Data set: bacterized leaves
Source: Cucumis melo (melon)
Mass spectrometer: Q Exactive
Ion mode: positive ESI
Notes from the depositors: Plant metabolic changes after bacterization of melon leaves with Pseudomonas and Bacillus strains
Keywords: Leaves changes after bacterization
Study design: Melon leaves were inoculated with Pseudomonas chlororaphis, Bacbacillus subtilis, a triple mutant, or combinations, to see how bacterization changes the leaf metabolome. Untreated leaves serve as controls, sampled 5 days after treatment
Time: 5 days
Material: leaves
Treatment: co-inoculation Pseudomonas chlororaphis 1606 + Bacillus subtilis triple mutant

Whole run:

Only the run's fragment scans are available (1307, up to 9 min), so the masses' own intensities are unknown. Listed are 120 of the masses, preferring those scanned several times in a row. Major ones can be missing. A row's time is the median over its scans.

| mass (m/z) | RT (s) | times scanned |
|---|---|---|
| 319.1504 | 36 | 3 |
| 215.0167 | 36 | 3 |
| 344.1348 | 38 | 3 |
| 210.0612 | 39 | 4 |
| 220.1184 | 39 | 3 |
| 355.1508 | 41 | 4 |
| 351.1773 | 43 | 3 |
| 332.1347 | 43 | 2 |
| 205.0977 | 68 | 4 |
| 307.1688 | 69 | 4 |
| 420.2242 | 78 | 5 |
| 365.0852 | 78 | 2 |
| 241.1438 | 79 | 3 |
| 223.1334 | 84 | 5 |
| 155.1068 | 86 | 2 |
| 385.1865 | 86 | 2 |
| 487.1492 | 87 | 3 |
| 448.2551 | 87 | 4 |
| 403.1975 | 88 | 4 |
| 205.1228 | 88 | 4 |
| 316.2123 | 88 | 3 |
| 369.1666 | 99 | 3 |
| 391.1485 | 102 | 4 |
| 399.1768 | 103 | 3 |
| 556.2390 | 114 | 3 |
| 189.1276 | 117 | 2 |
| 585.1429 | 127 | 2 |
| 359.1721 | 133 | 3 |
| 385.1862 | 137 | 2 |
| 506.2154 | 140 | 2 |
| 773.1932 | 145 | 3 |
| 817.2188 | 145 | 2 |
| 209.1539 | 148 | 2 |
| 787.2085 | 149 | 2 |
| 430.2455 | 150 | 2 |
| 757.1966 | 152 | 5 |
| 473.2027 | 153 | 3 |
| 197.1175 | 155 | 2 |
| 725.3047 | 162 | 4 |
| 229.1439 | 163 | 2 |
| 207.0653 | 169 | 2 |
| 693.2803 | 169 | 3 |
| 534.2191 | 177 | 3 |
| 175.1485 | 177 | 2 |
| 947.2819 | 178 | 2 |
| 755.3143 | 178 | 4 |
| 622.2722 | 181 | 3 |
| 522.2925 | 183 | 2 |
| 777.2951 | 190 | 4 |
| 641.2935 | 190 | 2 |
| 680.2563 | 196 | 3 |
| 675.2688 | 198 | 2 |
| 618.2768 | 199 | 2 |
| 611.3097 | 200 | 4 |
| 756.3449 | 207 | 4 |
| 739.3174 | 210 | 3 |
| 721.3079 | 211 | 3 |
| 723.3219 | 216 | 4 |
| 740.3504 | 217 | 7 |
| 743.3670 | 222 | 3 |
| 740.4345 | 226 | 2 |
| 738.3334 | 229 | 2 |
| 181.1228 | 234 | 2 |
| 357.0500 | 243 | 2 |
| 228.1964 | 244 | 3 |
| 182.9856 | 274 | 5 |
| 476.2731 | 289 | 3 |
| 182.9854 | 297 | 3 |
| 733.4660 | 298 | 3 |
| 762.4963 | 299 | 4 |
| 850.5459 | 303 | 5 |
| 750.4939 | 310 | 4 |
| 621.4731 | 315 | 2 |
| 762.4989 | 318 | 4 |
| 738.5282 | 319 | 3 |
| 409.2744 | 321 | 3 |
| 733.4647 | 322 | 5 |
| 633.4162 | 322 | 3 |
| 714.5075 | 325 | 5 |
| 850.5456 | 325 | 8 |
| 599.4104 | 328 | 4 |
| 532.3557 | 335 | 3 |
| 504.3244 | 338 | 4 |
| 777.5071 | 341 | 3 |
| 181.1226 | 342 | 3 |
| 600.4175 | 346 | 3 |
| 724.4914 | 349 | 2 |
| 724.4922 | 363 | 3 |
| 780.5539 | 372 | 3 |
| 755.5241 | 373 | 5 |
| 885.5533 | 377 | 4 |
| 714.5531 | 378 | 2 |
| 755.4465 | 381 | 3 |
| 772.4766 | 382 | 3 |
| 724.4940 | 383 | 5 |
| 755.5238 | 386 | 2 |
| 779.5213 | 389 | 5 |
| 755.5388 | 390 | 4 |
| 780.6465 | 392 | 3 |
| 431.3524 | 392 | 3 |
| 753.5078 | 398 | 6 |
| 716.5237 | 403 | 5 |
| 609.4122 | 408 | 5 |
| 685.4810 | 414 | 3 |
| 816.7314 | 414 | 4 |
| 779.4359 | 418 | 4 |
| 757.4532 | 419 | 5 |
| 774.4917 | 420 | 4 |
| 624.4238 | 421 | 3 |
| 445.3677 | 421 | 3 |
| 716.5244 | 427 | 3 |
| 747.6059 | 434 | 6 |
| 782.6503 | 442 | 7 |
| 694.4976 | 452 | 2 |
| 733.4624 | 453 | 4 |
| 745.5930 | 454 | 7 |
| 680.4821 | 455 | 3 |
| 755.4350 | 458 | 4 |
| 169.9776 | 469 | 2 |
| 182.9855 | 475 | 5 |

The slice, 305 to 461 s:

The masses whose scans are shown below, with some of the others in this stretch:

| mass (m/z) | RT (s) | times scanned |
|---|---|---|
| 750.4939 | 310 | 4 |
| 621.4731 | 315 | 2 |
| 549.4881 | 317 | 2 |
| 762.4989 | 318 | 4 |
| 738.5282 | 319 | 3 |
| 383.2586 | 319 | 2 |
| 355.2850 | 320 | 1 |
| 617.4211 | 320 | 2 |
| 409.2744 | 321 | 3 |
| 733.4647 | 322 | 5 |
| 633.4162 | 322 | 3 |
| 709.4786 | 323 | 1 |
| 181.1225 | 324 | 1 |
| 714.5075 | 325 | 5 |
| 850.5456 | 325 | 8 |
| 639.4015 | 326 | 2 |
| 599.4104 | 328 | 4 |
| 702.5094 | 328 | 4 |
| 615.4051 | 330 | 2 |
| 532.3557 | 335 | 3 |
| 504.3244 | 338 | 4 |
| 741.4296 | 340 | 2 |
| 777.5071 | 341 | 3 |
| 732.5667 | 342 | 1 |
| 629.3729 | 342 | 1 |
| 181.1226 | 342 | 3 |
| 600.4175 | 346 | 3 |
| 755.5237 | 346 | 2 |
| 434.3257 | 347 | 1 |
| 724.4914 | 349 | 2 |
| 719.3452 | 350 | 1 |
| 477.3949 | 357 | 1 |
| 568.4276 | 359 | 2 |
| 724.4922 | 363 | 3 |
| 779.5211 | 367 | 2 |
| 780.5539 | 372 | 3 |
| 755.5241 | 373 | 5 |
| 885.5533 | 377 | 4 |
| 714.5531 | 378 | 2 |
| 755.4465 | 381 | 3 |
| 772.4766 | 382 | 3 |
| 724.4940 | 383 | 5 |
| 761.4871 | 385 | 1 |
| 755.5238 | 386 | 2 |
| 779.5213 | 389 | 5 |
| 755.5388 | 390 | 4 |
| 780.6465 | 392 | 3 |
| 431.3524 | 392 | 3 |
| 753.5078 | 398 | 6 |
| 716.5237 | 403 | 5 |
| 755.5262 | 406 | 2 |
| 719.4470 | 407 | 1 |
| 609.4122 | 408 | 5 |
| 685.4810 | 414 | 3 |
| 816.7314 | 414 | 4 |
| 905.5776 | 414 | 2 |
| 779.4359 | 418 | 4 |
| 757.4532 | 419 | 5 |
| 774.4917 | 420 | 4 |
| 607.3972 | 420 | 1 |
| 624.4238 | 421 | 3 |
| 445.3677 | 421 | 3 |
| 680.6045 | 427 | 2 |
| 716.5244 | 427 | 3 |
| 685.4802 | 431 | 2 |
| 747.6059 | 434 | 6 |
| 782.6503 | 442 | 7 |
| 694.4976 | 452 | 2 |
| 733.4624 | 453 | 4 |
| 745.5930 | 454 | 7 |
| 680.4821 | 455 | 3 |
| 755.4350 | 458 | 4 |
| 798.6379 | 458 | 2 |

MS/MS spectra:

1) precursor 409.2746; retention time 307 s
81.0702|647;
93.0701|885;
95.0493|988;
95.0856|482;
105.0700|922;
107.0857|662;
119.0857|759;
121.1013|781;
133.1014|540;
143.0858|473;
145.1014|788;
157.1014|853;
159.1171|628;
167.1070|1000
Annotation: Composition C27H37O3+; not identified further. Confidence 0.97.
Peaks:
  81.0702 = C6H9+
  93.0701 = C7H9+
  95.0493 = C6H7O+
  95.0856 = C7H11+
  105.0700 = C8H9+
  107.0857 = C8H11+
  119.0857 = C9H11+
  121.1013 = C9H13+
  133.1014 = C10H13+
  143.0858 = C11H11+
  145.1014 = C11H13+
  157.1014 = C12H13+
  159.1171 = C12H15+
  167.1070 = C10H15O2+

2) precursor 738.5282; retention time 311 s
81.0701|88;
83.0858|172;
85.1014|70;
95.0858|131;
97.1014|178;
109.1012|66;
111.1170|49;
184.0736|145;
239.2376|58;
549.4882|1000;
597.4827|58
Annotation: Level 3: PG 32:1 | C38H73O10P | [M+NH4]+.
Peaks:
  81.0701 = C6H9+
  83.0858 = C6H11+
  85.1014 = C6H13+
  95.0858 = C7H11+
  97.1014 = C7H13+
  109.1012 = C8H13+
  111.1170 = C8H15+
  239.2376 = C16H31O+
  549.4882 = C35H65O4+

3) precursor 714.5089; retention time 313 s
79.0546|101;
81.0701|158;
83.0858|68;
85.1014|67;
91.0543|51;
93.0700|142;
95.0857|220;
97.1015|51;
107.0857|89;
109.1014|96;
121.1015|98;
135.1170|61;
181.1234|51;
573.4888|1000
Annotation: Level 3: PE 34:3 | C39H72NO8P | [M+H]+.
Peaks:
  79.0546 = C6H7+
  81.0701 = C6H9+
  83.0858 = C6H11+
  85.1014 = C6H13+
  91.0543 = C7H7+
  93.0700 = C7H9+
  95.0857 = C7H11+
  97.1015 = C7H13+
  107.0857 = C8H11+
  109.1014 = C8H13+
  121.1015 = C9H13+
  135.1170 = C10H15+
  181.1234 = C11H17O2+
  573.4888 = C37H65O4+

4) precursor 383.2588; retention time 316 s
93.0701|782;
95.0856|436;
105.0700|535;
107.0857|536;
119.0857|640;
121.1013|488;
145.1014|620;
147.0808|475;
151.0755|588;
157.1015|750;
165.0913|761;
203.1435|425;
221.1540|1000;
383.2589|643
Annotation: C25H35O3+; most likely C25H34O3 as [M+H]+. No structure assigned. Confidence 0.73.
Peaks:
  93.0701 = C7H9+
  95.0856 = C7H11+
  105.0700 = C8H9+
  107.0857 = C8H11+
  119.0857 = C9H11+
  121.1013 = C9H13+
  145.1014 = C11H13+
  147.0808 = C10H11O+
  151.0755 = C9H11O2+
  157.1015 = C12H13+
  165.0913 = C10H13O2+
  203.1435 = C14H19O+
  221.1540 = C14H21O2+
  383.2589 = C25H35O3+ precursor
Possible structures for C25H34O3 [M+H]+ (probability):
  25% 5,6-epoxy-3-hydroxy-5,6-dihydro-12'-apo-beta-caroten-12'-al, CC(C=O)=CC=CC=C(C)C=CC=C(C)C=CC12OC1(C)CC(O)CC2(C)C
  4% CC(C=O)=CC=CC=C(C)C=CC=C(C)C=C=C1C(C)(C)CC(O)CC1(C)O
  3% CC(C=CC=C(C)C=CC1=C(C)C(=O)C(O)CC1(C)C)=CC=CC=C(C)CO (in silico)
  68% other

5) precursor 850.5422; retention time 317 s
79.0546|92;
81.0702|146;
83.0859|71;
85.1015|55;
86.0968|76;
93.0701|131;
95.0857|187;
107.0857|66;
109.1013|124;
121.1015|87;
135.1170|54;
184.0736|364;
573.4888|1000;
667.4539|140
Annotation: Composition C43H81NO13P+; not identified further. Confidence 0.99. Class: Glycerophospholipids.
Peaks:
  79.0546 = C6H7+
  81.0702 = C6H9+
  83.0859 = C6H11+
  85.1015 = C6H13+
  93.0701 = C7H9+
  95.0857 = C7H11+
  107.0857 = C8H11+
  109.1013 = C8H13+
  121.1015 = C9H13+
  135.1170 = C10H15+
  184.0736 = C5H15NO4P+
  573.4888 = C37H65O4+
  667.4539 = C34H68O10P+

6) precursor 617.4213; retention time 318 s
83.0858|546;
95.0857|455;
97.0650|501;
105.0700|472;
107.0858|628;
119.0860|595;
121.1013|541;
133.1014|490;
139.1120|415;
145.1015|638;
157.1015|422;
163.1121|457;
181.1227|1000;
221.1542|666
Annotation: C40H57O5+; most likely C40H56O5 as [M+H]+. No structure assigned. Confidence 0.86. Class: Prenol lipids.
Peaks:
  83.0858 = C6H11+
  95.0857 = C7H11+
  97.0650 = C6H9O+
  105.0700 = C8H9+
  107.0858 = C8H11+
  119.0860 = C9H11+
  121.1013 = C9H13+
  133.1014 = C10H13+
  139.1120 = C9H15O+
  145.1015 = C11H13+
  157.1015 = C12H13+
  163.1121 = C11H15O+
  181.1227 = C11H17O2+
  221.1542 = C14H21O2+

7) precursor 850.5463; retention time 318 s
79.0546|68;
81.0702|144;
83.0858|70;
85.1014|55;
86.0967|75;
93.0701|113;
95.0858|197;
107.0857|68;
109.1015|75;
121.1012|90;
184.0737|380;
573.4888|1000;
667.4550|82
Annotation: Composition C43H81NO13P+; not identified further. Confidence 0.99. Class: Glycerophospholipids.
Peaks:
  79.0546 = C6H7+
  81.0702 = C6H9+
  83.0858 = C6H11+
  85.1014 = C6H13+
  93.0701 = C7H9+
  95.0858 = C7H11+
  107.0857 = C8H11+
  109.1015 = C8H13+
  121.1012 = C9H13+
  184.0737 = C5H15NO4P+
  573.4888 = C37H65O4+

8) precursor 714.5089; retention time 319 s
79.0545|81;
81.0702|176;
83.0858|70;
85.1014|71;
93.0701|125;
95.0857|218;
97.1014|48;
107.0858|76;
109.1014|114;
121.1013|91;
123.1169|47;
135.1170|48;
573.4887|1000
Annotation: [M+H]+ of PE 34:3, C39H72NO8P (rule-based lipid annotation). Sum composition; the individual chains are not resolved.
Peaks:
  79.0545 = C6H7+
  81.0702 = C6H9+
  83.0858 = C6H11+
  85.1014 = C6H13+
  93.0701 = C7H9+
  95.0857 = C7H11+
  97.1014 = C7H13+
  107.0858 = C8H11+
  109.1014 = C8H13+
  121.1013 = C9H13+
  123.1169 = C9H15+
  135.1170 = C10H15+
  573.4887 = C37H65O4+

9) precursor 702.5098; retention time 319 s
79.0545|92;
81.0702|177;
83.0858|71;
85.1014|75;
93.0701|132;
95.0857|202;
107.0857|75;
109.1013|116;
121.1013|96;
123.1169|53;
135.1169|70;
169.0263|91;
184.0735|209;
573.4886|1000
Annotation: Composition C38H73NO8P+; not identified further. Confidence 0.99. Class: Glycerophospholipids.
Peaks:
  79.0545 = C6H7+
  81.0702 = C6H9+
  83.0858 = C6H11+
  85.1014 = C6H13+
  93.0701 = C7H9+
  95.0857 = C7H11+
  107.0857 = C8H11+
  109.1013 = C8H13+
  121.1013 = C9H13+
  123.1169 = C9H15+
  135.1169 = C10H15+
  169.0263 = C4H10O5P+
  184.0735 = C5H15NO4P+
  573.4886 = C37H65O4+

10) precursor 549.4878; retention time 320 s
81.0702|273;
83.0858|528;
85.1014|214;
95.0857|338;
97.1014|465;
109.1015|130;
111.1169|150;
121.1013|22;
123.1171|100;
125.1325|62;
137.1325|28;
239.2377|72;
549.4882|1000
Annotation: Composition C35H65O4+; not identified further. Confidence 0.99.
Peaks:
  81.0702 = C6H9+
  83.0858 = C6H11+
  85.1014 = C6H13+
  95.0857 = C7H11+
  97.1014 = C7H13+
  109.1015 = C8H13+
  111.1169 = C8H15+
  121.1013 = C9H13+
  123.1171 = C9H15+
  125.1325 = C9H17+
  137.1325 = C10H17+
  239.2377 = C16H31O+
  549.4882 = C35H65O4+ precursor

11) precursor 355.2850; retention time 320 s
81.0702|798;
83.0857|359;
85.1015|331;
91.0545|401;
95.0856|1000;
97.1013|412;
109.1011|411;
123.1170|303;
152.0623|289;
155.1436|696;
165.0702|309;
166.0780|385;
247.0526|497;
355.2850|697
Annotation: Ion formula probably C21H39O4+. This ion alone may not settle the call. Confidence 0.51.
Peaks:
  81.0702 = C6H9+
  83.0857 = C6H11+
  85.1015 = C6H13+
  91.0545 = C7H7+
  95.0856 = C7H11+
  97.1013 = C7H13+
  109.1011 = C8H13+
  123.1170 = C9H15+
  155.1436 = C10H19O+
  355.2850 = C21H39O4+ precursor

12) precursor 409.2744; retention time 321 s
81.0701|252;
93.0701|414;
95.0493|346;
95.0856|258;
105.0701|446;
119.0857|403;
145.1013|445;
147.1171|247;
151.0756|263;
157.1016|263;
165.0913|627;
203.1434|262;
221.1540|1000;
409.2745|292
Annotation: Composition C27H37O3+; not identified further. Confidence 0.99.
Peaks:
  81.0701 = C6H9+
  93.0701 = C7H9+
  95.0493 = C6H7O+
  95.0856 = C7H11+
  105.0701 = C8H9+
  119.0857 = C9H11+
  145.1013 = C11H13+
  147.1171 = C11H15+
  151.0756 = C9H11O2+
  157.1016 = C12H13+
  165.0913 = C10H13O2+
  203.1434 = C14H19O+
  221.1540 = C14H21O2+
  409.2745 = C27H37O3+ precursor

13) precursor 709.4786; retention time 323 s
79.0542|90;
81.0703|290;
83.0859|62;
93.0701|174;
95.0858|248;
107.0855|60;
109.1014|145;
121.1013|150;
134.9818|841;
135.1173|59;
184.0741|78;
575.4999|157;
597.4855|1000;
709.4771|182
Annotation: C38H71NaO8P+; most likely C38H71O8P as [M+Na]+. No structure assigned. Confidence 0.96. Class: Glycerophospholipids.
Peaks:
  79.0542 = C6H7+
  81.0703 = C6H9+
  83.0859 = C6H11+
  93.0701 = C7H9+
  95.0858 = C7H11+
  107.0855 = C8H11+
  109.1014 = C8H13+
  121.1013 = C9H13+
  134.9818 = CH5NaO4P+
  135.1173 = C10H15+
  575.4999 = C35H68NaO4+
  709.4771 = C38H71NaO8P+ precursor

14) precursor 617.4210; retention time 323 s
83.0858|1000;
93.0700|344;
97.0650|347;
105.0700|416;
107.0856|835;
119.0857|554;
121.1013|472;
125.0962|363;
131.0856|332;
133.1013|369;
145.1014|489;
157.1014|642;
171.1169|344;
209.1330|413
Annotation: Ion formula probably C40H57O5+. Confidence 0.81. Class: Prenol lipids.
Peaks:
  83.0858 = C6H11+
  93.0700 = C7H9+
  97.0650 = C6H9O+
  105.0700 = C8H9+
  107.0856 = C8H11+
  119.0857 = C9H11+
  121.1013 = C9H13+
  125.0962 = C8H13O+
  131.0856 = C10H11+
  133.1013 = C10H13+
  145.1014 = C11H13+
  157.1014 = C12H13+
  171.1169 = C13H15+
  209.1330 = C16H17+

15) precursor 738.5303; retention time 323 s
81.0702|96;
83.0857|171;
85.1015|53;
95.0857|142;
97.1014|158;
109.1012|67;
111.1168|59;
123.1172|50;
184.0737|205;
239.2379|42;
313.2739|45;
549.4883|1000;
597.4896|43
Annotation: Composition C38H77NO10P+; not identified further. Confidence 0.98. Class: Glycerophospholipids.
Peaks:
  81.0702 = C6H9+
  83.0857 = C6H11+
  85.1015 = C6H13+
  95.0857 = C7H11+
  97.1014 = C7H13+
  109.1012 = C8H13+
  111.1168 = C8H15+
  123.1172 = C9H15+
  184.0737 = C5H15NO4P+
  239.2379 = C16H31O+
  313.2739 = C19H37O3+
  549.4883 = C35H65O4+

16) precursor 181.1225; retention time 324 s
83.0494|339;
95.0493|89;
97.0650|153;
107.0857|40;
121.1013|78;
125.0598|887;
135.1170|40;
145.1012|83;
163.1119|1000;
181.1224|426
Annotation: Composition C11H17O2+; not identified further. Possibly formed in the source. Confidence 1.00.
Peaks:
  83.0494 = C5H7O+ loss of C6H10O
  95.0493 = C6H7O+ loss of C5H10O
  97.0650 = C6H9O+ loss of C5H8O
  107.0857 = C8H11+ loss of C3H6O2
  121.1013 = C9H13+ loss of C2H4O2
  125.0598 = C7H9O2+ loss of C4H8
  135.1170 = C10H15+ loss of CH2O2
  145.1012 = C11H13+ loss of 2 H2O
  163.1119 = C11H15O+ loss of H2O
  181.1224 = C11H17O2+ precursor

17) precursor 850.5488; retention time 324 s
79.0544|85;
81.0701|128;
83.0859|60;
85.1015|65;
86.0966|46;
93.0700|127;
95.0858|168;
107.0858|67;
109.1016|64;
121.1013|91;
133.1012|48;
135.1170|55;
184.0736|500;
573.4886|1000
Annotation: Composition C43H81NO13P+; not identified further. Confidence 0.99. Class: Glycerophospholipids.
Peaks:
  79.0544 = C6H7+
  81.0701 = C6H9+
  83.0859 = C6H11+
  85.1015 = C6H13+
  93.0700 = C7H9+
  95.0858 = C7H11+
  107.0858 = C8H11+
  109.1016 = C8H13+
  121.1013 = C9H13+
  133.1012 = C10H13+
  135.1170 = C10H15+
  184.0736 = C5H15NO4P+
  573.4886 = C37H65O4+

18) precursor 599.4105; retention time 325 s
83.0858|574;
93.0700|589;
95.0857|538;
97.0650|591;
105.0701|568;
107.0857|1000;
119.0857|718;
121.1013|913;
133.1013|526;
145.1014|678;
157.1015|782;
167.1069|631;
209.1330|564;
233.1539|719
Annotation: Composition C40H55O4+; not identified further. Confidence 0.91. Class: Prenol lipids.
Peaks:
  83.0858 = C6H11+
  93.0700 = C7H9+
  95.0857 = C7H11+
  97.0650 = C6H9O+
  105.0701 = C8H9+
  107.0857 = C8H11+
  119.0857 = C9H11+
  121.1013 = C9H13+
  133.1013 = C10H13+
  145.1014 = C11H13+
  157.1015 = C12H13+
  167.1069 = C10H15O2+
  209.1330 = C16H17+
  233.1539 = C15H21O2+

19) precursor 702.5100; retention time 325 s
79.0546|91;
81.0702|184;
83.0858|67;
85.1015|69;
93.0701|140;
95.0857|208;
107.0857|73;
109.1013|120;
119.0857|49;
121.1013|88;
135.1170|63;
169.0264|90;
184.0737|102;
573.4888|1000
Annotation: Composition C38H73NO8P+; not identified further. Confidence 0.99. Class: Glycerophospholipids.
Peaks:
  79.0546 = C6H7+
  81.0702 = C6H9+
  83.0858 = C6H11+
  85.1015 = C6H13+
  93.0701 = C7H9+
  95.0857 = C7H11+
  107.0857 = C8H11+
  109.1013 = C8H13+
  119.0857 = C9H11+
  121.1013 = C9H13+
  135.1170 = C10H15+
  169.0264 = C4H10O5P+
  184.0737 = C5H15NO4P+
  573.4888 = C37H65O4+

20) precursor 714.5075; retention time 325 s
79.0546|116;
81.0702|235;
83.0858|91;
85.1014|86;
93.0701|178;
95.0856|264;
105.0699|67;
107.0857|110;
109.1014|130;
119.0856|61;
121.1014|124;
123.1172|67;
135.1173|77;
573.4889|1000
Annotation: Composition C39H73NO8P+; not identified further. Confidence 1.00.
Peaks:
  79.0546 = C6H7+
  81.0702 = C6H9+
  83.0858 = C6H11+
  85.1014 = C6H13+
  93.0701 = C7H9+
  95.0856 = C7H11+
  105.0699 = C8H9+
  107.0857 = C8H11+
  109.1014 = C8H13+
  119.0856 = C9H11+
  121.1014 = C9H13+
  123.1172 = C9H15+
  135.1173 = C10H15+
  573.4889 = C37H65O4+

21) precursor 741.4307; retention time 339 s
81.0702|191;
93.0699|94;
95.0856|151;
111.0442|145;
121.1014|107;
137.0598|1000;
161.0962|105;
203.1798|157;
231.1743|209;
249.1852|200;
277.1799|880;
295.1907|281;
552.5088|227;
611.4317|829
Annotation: Fragments with one fitting formula: 121.1014 C9H13+, 111.0442 C6H7O2+, 95.0856 C7H11+, 93.0699 C7H9+, 81.0702 C6H9+. No confident formula. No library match.

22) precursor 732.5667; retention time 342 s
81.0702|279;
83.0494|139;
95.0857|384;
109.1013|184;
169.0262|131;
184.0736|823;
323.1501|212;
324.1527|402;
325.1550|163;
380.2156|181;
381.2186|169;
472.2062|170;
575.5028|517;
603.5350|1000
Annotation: Fragments with one fitting formula: 109.1013 C8H13+, 95.0857 C7H11+, 83.0494 C5H7O+, 81.0702 C6H9+. No confident formula. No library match.

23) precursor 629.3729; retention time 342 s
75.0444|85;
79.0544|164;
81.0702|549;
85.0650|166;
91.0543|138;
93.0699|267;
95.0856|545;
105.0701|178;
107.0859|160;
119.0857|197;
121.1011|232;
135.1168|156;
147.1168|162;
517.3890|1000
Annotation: Fragments with one fitting formula: 147.1168 C11H15+, 135.1168 C10H15+, 121.1011 C9H13+, 119.0857 C9H11+, 107.0859 C8H11+, 105.0701 C8H9+, 95.0856 C7H11+, 93.0699 C7H9+, 91.0543 C7H7+, 85.0650 C5H9O+, 81.0702 C6H9+, 79.0544 C6H7+, 75.0444 C3H7O2+. No confident formula. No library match.

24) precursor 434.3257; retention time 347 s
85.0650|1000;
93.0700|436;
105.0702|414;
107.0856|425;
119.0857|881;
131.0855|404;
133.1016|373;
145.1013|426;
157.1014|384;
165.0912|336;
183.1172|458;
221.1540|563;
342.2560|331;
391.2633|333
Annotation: Fragments with one fitting formula: 157.1014 C12H13+, 145.1013 C11H13+, 133.1016 C10H13+, 131.0855 C10H11+, 119.0857 C9H11+, 107.0856 C8H11+, 105.0702 C8H9+, 93.0700 C7H9+, 85.0650 C5H9O+. Candidate ion formulas, none certain: C26H44NO4+ 0.47. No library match. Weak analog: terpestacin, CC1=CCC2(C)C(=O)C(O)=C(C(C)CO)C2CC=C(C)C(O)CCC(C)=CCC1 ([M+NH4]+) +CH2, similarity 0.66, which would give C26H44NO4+.

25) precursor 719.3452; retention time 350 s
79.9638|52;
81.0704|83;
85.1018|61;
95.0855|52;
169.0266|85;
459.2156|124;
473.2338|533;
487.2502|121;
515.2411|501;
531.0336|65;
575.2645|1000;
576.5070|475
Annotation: Fragments with one fitting formula: 95.0855 C7H11+, 85.1018 C6H13+, 81.0704 C6H9+. No confident formula. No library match.

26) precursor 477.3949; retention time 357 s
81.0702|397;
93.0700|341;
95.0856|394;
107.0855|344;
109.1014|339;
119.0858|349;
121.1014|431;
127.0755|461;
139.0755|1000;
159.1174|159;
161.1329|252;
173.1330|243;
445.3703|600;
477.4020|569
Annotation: Fragments with one fitting formula: 173.1330 C13H17+, 161.1329 C12H17+, 159.1174 C12H15+, 127.0755 C7H11O2+, 121.1014 C9H13+, 119.0858 C9H11+, 109.1014 C8H13+, 107.0855 C8H11+, 95.0856 C7H11+, 93.0700 C7H9+, 81.0702 C6H9+. No confident formula. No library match.

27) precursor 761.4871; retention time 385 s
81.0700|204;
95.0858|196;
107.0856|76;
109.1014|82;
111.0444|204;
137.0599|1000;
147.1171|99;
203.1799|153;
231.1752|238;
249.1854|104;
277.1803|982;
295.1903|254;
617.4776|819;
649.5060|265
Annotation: Fragments with one fitting formula: 147.1171 C11H15+, 111.0444 C6H7O2+, 109.1014 C8H13+, 107.0856 C8H11+, 95.0858 C7H11+, 81.0700 C6H9+. No confident formula. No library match.

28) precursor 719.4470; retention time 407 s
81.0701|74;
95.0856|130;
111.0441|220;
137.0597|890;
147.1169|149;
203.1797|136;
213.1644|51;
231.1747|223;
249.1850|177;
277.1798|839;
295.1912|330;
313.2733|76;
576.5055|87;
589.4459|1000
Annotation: Fragments with one fitting formula: 147.1169 C11H15+, 111.0441 C6H7O2+, 95.0856 C7H11+, 81.0701 C6H9+. Candidate ion formulas, none certain: C37H64N2NaO10+ 0.18. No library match.

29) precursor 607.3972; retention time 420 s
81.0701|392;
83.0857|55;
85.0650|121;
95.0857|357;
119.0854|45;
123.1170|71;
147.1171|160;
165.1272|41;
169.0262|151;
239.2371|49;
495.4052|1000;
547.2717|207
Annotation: Fragments with one fitting formula: 147.1171 C11H15+, 123.1170 C9H15+, 95.0857 C7H11+, 85.0650 C5H9O+, 83.0857 C6H11+, 81.0701 C6H9+. Candidate ion formulas, none certain: C36H56NaO6+ 0.14. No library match.

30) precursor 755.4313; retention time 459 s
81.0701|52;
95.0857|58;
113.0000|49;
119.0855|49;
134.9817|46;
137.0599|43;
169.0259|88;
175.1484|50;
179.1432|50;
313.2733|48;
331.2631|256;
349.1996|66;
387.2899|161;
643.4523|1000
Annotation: Fragments with one fitting formula: 95.0857 C7H11+, 81.0701 C6H9+. No confident formula. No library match.

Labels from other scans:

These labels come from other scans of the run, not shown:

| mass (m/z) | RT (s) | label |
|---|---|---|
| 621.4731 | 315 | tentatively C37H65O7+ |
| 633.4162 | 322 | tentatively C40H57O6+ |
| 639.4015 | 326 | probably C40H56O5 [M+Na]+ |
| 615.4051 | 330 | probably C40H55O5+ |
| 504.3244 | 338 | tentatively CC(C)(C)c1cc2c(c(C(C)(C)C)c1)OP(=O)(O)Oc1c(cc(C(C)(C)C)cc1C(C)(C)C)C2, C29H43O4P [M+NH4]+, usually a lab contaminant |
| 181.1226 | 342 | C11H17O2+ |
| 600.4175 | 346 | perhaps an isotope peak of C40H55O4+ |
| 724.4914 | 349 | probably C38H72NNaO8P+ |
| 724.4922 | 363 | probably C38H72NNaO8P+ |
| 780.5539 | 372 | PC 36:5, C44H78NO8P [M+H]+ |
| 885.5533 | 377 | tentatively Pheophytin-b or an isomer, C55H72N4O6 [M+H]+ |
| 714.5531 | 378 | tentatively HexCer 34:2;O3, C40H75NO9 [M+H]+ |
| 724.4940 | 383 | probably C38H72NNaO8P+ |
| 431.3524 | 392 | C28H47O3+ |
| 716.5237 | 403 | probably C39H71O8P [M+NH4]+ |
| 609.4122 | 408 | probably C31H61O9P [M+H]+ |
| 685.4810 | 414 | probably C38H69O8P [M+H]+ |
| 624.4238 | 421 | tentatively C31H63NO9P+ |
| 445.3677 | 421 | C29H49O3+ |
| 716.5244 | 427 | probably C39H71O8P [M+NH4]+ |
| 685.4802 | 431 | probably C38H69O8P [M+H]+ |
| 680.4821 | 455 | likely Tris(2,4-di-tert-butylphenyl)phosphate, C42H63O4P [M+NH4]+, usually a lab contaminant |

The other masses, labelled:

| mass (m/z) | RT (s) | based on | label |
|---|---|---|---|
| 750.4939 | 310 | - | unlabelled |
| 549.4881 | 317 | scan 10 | C35H65O4+ |
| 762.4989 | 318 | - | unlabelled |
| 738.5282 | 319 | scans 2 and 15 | PG 32:1 or its isomer BMP, C38H73O10P [M+NH4]+ |
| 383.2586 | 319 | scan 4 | probably C25H34O3 [M+H]+ |
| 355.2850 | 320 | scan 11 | tentatively C21H39O4+ |
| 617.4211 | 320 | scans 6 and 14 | probably C40H56O5 [M+H]+ |
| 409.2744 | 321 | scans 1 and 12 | C27H37O3+ |
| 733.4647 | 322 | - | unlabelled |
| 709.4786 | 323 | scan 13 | probably C38H71O8P [M+Na]+ |
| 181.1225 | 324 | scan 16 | C11H17O2+ |
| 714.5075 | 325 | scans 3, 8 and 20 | PE 34:3, C39H72NO8P [M+H]+ |
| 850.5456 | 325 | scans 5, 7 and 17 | C43H81NO13P+ |
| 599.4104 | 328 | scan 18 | C40H55O4+ |
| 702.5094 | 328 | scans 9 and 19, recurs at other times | C38H73NO8P+ (perhaps background, or a peak's tail) |
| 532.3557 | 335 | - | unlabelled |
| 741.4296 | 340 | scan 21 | unlabelled |
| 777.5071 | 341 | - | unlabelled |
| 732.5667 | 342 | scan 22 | unlabelled |
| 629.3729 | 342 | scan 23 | unlabelled |
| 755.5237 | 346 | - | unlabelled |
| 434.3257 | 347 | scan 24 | unlabelled |
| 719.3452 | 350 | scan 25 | unlabelled |
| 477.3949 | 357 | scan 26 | unlabelled |
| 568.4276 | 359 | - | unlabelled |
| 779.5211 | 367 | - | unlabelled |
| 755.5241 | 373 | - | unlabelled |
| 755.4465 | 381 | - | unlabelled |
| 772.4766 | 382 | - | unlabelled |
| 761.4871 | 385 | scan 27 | unlabelled |
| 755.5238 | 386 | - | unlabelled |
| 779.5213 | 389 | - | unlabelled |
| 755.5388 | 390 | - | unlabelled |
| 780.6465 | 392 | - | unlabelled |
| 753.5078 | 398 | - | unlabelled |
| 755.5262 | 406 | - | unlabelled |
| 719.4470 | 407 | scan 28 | unlabelled |
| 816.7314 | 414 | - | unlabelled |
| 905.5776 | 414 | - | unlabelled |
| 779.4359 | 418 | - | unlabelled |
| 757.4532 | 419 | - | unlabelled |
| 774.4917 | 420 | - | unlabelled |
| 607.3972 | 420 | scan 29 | unlabelled |
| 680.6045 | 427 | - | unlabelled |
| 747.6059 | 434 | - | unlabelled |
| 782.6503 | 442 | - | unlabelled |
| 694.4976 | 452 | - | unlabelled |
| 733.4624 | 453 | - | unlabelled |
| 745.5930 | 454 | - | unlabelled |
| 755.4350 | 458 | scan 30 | unlabelled |
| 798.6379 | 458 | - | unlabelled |